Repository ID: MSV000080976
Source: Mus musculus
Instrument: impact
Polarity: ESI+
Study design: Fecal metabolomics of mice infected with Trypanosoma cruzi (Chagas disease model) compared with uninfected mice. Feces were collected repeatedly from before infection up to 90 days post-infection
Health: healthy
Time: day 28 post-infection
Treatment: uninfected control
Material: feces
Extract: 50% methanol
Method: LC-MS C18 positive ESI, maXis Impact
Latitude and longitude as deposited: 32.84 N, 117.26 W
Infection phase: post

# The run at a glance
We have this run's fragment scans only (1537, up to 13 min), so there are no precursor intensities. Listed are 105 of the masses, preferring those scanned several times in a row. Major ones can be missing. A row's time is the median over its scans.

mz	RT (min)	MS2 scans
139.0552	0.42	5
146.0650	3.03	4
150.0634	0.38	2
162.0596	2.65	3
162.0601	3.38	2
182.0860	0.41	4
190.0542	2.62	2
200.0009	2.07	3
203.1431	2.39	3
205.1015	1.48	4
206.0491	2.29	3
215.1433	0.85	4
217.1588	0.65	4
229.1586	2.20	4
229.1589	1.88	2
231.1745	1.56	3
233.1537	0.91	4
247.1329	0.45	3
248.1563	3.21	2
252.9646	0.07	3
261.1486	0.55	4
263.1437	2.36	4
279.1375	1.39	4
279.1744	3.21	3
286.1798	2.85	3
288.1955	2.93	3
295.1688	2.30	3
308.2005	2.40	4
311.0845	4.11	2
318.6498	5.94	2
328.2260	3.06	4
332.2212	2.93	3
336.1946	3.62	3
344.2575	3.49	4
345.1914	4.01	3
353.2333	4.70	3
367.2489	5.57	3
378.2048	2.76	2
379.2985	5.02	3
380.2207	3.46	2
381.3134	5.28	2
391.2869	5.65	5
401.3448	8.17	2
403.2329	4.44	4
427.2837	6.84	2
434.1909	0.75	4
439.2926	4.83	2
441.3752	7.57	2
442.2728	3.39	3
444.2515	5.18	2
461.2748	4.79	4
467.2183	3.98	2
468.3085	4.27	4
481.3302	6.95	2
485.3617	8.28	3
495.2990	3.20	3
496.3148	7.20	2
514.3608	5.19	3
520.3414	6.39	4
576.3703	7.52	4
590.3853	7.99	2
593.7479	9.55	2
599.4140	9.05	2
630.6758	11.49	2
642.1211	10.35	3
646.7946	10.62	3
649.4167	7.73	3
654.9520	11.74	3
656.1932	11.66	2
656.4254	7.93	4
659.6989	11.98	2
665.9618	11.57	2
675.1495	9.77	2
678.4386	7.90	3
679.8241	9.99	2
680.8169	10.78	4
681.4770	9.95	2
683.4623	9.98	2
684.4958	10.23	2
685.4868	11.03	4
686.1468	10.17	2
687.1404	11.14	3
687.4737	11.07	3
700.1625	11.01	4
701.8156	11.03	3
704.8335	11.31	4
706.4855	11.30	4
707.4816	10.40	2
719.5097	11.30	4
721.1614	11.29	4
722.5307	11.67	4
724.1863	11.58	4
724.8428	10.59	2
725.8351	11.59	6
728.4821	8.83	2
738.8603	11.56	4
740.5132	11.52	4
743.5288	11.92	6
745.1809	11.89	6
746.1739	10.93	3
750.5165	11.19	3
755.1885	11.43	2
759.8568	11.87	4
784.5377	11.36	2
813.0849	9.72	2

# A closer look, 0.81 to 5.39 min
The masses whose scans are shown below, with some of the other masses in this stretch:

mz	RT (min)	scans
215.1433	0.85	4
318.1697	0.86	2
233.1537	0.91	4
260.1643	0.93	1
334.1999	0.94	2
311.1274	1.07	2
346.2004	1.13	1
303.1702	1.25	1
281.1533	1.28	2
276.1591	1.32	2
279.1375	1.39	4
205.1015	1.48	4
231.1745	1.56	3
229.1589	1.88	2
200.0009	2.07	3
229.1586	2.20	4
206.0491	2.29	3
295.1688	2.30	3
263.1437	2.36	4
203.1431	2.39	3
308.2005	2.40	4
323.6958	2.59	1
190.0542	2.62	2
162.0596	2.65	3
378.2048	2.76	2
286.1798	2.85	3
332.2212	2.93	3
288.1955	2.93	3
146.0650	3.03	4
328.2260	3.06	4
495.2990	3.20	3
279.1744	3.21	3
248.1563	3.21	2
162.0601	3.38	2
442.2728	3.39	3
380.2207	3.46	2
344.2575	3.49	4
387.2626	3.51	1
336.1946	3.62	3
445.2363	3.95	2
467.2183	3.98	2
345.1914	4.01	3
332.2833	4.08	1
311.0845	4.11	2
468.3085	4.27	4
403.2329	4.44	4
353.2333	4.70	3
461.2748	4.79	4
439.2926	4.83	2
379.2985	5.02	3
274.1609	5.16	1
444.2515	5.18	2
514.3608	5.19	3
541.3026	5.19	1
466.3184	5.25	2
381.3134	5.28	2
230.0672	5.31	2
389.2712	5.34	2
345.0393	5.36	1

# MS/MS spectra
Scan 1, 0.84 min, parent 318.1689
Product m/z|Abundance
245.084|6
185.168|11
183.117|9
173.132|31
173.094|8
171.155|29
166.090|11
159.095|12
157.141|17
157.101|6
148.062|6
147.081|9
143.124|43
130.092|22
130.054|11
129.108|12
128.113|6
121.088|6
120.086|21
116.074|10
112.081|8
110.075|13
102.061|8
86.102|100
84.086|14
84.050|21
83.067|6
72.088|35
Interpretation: Tentative composition C13H24N3O6+. This scan alone may not settle the call. Much of the strong signal is not assigned to this ion.

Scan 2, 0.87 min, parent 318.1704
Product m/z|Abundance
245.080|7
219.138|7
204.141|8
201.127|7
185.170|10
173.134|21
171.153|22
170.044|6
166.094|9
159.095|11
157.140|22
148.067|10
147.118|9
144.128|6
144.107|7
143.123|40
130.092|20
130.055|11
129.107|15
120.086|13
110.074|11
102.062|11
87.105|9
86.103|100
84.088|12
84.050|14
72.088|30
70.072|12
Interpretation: Tentative composition C13H24N3O6+. This scan alone may not settle the call. Much of the strong signal is not assigned to this ion.

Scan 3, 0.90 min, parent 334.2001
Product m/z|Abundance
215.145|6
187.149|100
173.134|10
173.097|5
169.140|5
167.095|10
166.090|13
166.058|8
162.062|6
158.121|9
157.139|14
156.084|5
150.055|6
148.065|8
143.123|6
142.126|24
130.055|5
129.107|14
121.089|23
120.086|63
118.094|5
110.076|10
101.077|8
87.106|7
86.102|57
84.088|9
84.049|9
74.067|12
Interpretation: Tentative composition C14H28N3O6+. This scan alone may not settle the call. Much of the strong signal is not assigned to this ion.

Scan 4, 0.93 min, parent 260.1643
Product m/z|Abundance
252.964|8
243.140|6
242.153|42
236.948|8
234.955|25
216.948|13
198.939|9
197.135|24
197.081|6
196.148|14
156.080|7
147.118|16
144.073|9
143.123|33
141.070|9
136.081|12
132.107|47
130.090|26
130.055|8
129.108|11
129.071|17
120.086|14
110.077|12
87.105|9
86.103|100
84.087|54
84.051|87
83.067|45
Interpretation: Tentative composition C11H22N3O4+. This scan alone may not settle the call. Much of the strong signal is not assigned to this ion.

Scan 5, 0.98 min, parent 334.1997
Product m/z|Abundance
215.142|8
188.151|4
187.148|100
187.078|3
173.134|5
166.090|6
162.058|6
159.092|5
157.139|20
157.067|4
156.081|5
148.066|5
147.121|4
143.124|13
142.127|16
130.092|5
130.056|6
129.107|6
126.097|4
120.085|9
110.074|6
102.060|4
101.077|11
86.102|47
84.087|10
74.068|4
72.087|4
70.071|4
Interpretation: Likely formula C14H27N3O6 ([M+H]+, ion C14H28N3O6+). Much of the strong signal is not assigned to this ion.

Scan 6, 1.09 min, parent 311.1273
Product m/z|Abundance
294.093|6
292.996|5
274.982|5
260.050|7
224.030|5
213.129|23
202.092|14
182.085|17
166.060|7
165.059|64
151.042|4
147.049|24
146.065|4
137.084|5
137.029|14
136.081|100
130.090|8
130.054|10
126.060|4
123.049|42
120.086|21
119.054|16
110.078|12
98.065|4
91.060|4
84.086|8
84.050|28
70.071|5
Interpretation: Tentative composition C14H19N2O6+. This scan alone may not settle the call.

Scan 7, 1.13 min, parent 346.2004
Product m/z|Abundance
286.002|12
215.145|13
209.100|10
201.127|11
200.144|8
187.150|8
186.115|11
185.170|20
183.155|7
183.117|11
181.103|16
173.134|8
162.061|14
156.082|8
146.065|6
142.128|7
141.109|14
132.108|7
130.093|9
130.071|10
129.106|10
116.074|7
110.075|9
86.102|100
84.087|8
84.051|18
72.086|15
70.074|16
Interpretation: Tentative composition C15H28N3O6+. This scan alone may not settle the call. Much of the strong signal is not assigned to this ion.

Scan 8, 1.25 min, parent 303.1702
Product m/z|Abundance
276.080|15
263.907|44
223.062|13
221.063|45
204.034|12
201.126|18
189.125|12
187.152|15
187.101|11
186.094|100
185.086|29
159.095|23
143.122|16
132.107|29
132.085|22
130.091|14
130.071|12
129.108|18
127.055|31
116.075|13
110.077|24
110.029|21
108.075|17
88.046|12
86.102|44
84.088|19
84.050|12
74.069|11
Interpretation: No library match. No formula scored well. Fragments with one fitting formula: 127.055 C10H7+.

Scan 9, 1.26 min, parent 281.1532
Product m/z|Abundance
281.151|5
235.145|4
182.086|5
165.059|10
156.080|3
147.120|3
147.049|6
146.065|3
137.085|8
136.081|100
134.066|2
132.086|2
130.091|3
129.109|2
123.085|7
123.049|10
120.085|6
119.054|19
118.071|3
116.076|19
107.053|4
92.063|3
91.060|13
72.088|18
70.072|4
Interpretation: Likely formula C14H20N2O4 ([M+H]+, ion C14H21N2O4+). Much of the strong signal is not assigned to this ion.

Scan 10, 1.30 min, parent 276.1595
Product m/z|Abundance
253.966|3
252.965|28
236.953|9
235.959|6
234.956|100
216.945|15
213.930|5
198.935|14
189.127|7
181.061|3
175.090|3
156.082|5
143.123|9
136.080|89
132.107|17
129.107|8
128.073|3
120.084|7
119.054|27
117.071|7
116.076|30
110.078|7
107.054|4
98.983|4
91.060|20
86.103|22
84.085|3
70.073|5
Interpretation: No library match. No formula scored well. Fragments with one fitting formula: 156.082 C11H10N+, 117.071 C9H9+.

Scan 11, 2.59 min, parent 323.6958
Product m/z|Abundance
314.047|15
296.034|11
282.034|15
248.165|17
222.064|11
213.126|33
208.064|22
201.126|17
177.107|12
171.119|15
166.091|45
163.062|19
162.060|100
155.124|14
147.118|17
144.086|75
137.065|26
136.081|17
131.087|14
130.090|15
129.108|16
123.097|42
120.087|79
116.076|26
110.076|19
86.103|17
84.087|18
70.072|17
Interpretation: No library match. No formula scored well.

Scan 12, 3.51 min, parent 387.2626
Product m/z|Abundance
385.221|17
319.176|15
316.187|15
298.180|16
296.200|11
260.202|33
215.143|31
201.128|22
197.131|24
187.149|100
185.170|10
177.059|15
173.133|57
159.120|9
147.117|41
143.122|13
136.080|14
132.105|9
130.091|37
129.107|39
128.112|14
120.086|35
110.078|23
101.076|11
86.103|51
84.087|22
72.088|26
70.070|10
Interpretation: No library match. No formula scored well. Losses from the precursor: C3H9NO2 to 296.200.

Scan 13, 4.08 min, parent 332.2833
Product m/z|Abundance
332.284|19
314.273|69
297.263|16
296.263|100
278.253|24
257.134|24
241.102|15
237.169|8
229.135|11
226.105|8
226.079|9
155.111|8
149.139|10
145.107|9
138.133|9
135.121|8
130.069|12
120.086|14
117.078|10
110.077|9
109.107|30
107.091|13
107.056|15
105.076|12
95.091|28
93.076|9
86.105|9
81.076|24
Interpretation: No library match. No formula scored well. Losses from the precursor: H2O to 314.273, 2 H2O to 296.263, 3 H2O to 278.253.

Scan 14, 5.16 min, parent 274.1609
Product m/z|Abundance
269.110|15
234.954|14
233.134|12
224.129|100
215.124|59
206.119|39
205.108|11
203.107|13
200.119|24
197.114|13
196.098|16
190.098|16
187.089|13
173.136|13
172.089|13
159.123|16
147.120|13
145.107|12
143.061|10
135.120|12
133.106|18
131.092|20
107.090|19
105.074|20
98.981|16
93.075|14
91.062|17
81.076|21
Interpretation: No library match. No formula scored well.

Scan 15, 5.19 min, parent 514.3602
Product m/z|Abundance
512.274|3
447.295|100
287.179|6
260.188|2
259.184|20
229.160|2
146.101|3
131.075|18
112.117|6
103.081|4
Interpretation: Tentative composition C24H52NO10+. This scan alone may not settle the call. (p = 0.74).
Ranked candidates for C24H48O10 [M+NH4]+: CC(O)COC(C)COC(C)COC(C)COC(C)COC(C)COC(C)COC(C)C(=O)O (in silico) 0.12; none of these 0.88
Peak assignments: 447.295 C23H43O8+

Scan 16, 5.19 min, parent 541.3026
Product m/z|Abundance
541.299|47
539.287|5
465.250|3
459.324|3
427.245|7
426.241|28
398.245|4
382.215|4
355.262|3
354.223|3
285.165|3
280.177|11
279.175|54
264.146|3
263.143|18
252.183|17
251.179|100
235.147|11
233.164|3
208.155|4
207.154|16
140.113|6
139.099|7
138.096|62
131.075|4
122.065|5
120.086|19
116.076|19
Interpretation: Likely formula C29H40N4O6 ([M+H]+, ion C29H41N4O6+). (p = 0.72).
Peak assignments: 541.299 C29H41N4O6+ (precursor); 426.241 C24H32N3O4+ (loss of C5H9NO2); 382.215 C22H28N3O3+ (loss of C7H13NO3); 251.179 C19H23+

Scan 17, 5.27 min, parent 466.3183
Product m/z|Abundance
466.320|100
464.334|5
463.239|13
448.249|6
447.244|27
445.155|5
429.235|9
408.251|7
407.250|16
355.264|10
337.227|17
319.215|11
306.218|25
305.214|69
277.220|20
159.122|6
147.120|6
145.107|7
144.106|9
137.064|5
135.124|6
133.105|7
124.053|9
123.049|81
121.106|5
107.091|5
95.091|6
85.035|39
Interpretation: Likely formula C26H43NO6 ([M+H]+, ion C26H44NO6+).

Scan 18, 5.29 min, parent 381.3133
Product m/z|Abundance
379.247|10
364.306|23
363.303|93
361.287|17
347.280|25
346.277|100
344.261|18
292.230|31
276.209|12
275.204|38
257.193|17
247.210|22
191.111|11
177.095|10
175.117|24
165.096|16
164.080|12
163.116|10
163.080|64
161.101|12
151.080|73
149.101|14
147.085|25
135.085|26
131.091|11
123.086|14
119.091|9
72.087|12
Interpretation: Tentative composition C22H41N2O3+. This scan alone may not settle the call. Much of the strong signal is not assigned to this ion.

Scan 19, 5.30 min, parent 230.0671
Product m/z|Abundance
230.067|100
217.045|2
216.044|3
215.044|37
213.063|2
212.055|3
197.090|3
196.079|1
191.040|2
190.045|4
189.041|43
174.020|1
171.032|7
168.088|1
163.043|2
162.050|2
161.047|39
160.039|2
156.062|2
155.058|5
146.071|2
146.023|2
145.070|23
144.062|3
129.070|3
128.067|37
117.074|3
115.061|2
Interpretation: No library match. Candidate ion formulas, none certain: C9H12NO6+, score 0.65; C10H16NOS2+, score 0.29. If right, neutral C9H11NO6, [M+H]+. Under C9H12NO6+: assigned ions: 212.055 C9H10NO5+, 189.041 C7H9O6+.

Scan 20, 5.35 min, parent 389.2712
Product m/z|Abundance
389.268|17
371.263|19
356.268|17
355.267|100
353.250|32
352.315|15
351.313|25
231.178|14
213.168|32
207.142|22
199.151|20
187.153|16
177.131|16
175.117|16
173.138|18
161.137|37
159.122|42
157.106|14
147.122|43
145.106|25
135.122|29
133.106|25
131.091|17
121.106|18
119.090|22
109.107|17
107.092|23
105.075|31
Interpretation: Ion formula C24H37O4+; adduct and structure open. This scan alone may not settle the call. Much of the strong signal is not assigned to this ion.

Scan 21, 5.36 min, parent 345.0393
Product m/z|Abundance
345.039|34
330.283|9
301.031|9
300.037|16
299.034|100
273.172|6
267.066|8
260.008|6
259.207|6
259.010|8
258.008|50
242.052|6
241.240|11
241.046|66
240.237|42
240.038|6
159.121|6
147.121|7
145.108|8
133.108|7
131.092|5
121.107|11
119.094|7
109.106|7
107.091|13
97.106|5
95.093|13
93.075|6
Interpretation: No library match. No formula scored well. Losses from the precursor: CH2O2 to 299.034.

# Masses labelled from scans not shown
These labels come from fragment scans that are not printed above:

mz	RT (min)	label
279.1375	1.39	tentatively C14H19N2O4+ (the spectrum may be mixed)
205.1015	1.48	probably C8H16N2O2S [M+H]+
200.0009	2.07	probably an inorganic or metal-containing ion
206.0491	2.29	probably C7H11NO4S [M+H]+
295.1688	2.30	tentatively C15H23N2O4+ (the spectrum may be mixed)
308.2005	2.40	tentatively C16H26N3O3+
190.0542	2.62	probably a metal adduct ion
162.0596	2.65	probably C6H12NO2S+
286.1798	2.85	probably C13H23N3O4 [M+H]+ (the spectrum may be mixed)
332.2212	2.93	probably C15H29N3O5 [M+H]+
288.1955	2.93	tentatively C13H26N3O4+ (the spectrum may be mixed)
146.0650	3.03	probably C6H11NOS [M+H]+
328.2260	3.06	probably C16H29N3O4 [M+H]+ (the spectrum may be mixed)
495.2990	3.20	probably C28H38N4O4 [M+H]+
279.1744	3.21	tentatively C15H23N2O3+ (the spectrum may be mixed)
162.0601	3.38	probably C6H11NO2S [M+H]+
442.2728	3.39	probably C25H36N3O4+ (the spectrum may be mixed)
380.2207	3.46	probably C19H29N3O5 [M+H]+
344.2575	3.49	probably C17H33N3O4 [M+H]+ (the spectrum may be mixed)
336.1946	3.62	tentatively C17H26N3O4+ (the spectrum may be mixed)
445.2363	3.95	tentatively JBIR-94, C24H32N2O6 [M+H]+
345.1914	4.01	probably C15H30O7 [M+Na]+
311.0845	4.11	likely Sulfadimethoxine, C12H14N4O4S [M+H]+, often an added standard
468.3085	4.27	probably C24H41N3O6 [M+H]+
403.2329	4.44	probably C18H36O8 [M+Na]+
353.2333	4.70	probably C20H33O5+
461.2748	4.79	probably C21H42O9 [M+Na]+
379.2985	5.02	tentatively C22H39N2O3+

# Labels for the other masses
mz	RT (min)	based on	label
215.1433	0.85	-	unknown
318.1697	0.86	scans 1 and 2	tentatively C13H24N3O6+ (the spectrum may be mixed)
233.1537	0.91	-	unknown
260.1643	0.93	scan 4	tentatively C11H22N3O4+ (the spectrum may be mixed)
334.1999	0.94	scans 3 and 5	probably C14H27N3O6 [M+H]+ (the spectrum may be mixed)
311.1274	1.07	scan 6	tentatively C14H19N2O6+
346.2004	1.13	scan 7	tentatively C15H28N3O6+ (the spectrum may be mixed)
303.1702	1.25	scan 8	unknown
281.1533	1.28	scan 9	probably C14H20N2O4 [M+H]+ (the spectrum may be mixed)
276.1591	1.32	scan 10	unknown
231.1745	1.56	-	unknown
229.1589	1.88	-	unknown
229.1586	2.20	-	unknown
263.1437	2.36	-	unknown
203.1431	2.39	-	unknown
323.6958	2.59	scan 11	unknown
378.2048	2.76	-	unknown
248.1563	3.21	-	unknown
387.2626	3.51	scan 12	unknown
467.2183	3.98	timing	probably [M+Na]+ of the molecule that gives 445.2363 (tentatively JBIR-94)
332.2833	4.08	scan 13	unknown
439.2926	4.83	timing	probably [M+H]+ of the molecule that gives 461.2748 (C21H42O9)
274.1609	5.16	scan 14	unknown
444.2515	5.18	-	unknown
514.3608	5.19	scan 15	tentatively C24H52NO10+
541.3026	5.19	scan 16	probably C29H40N4O6 [M+H]+
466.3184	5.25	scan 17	probably C26H43NO6 [M+H]+
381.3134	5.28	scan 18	tentatively C22H41N2O3+ (the spectrum may be mixed)
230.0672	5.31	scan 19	unknown
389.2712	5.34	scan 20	probably C24H37O4+ (the spectrum may be mixed)
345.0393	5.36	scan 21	unknown

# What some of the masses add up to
- At 3.95 min, 2 masses probably come from one molecule, tentatively JBIR-94 (C24H32N2O6): 445.2363 [M+H]+ and 467.2183 [M+Na]+.
- At 4.79 min, 2 masses probably come from one molecule, C21H42O9: 461.2748 [M+Na]+ and 439.2926 [M+H]+.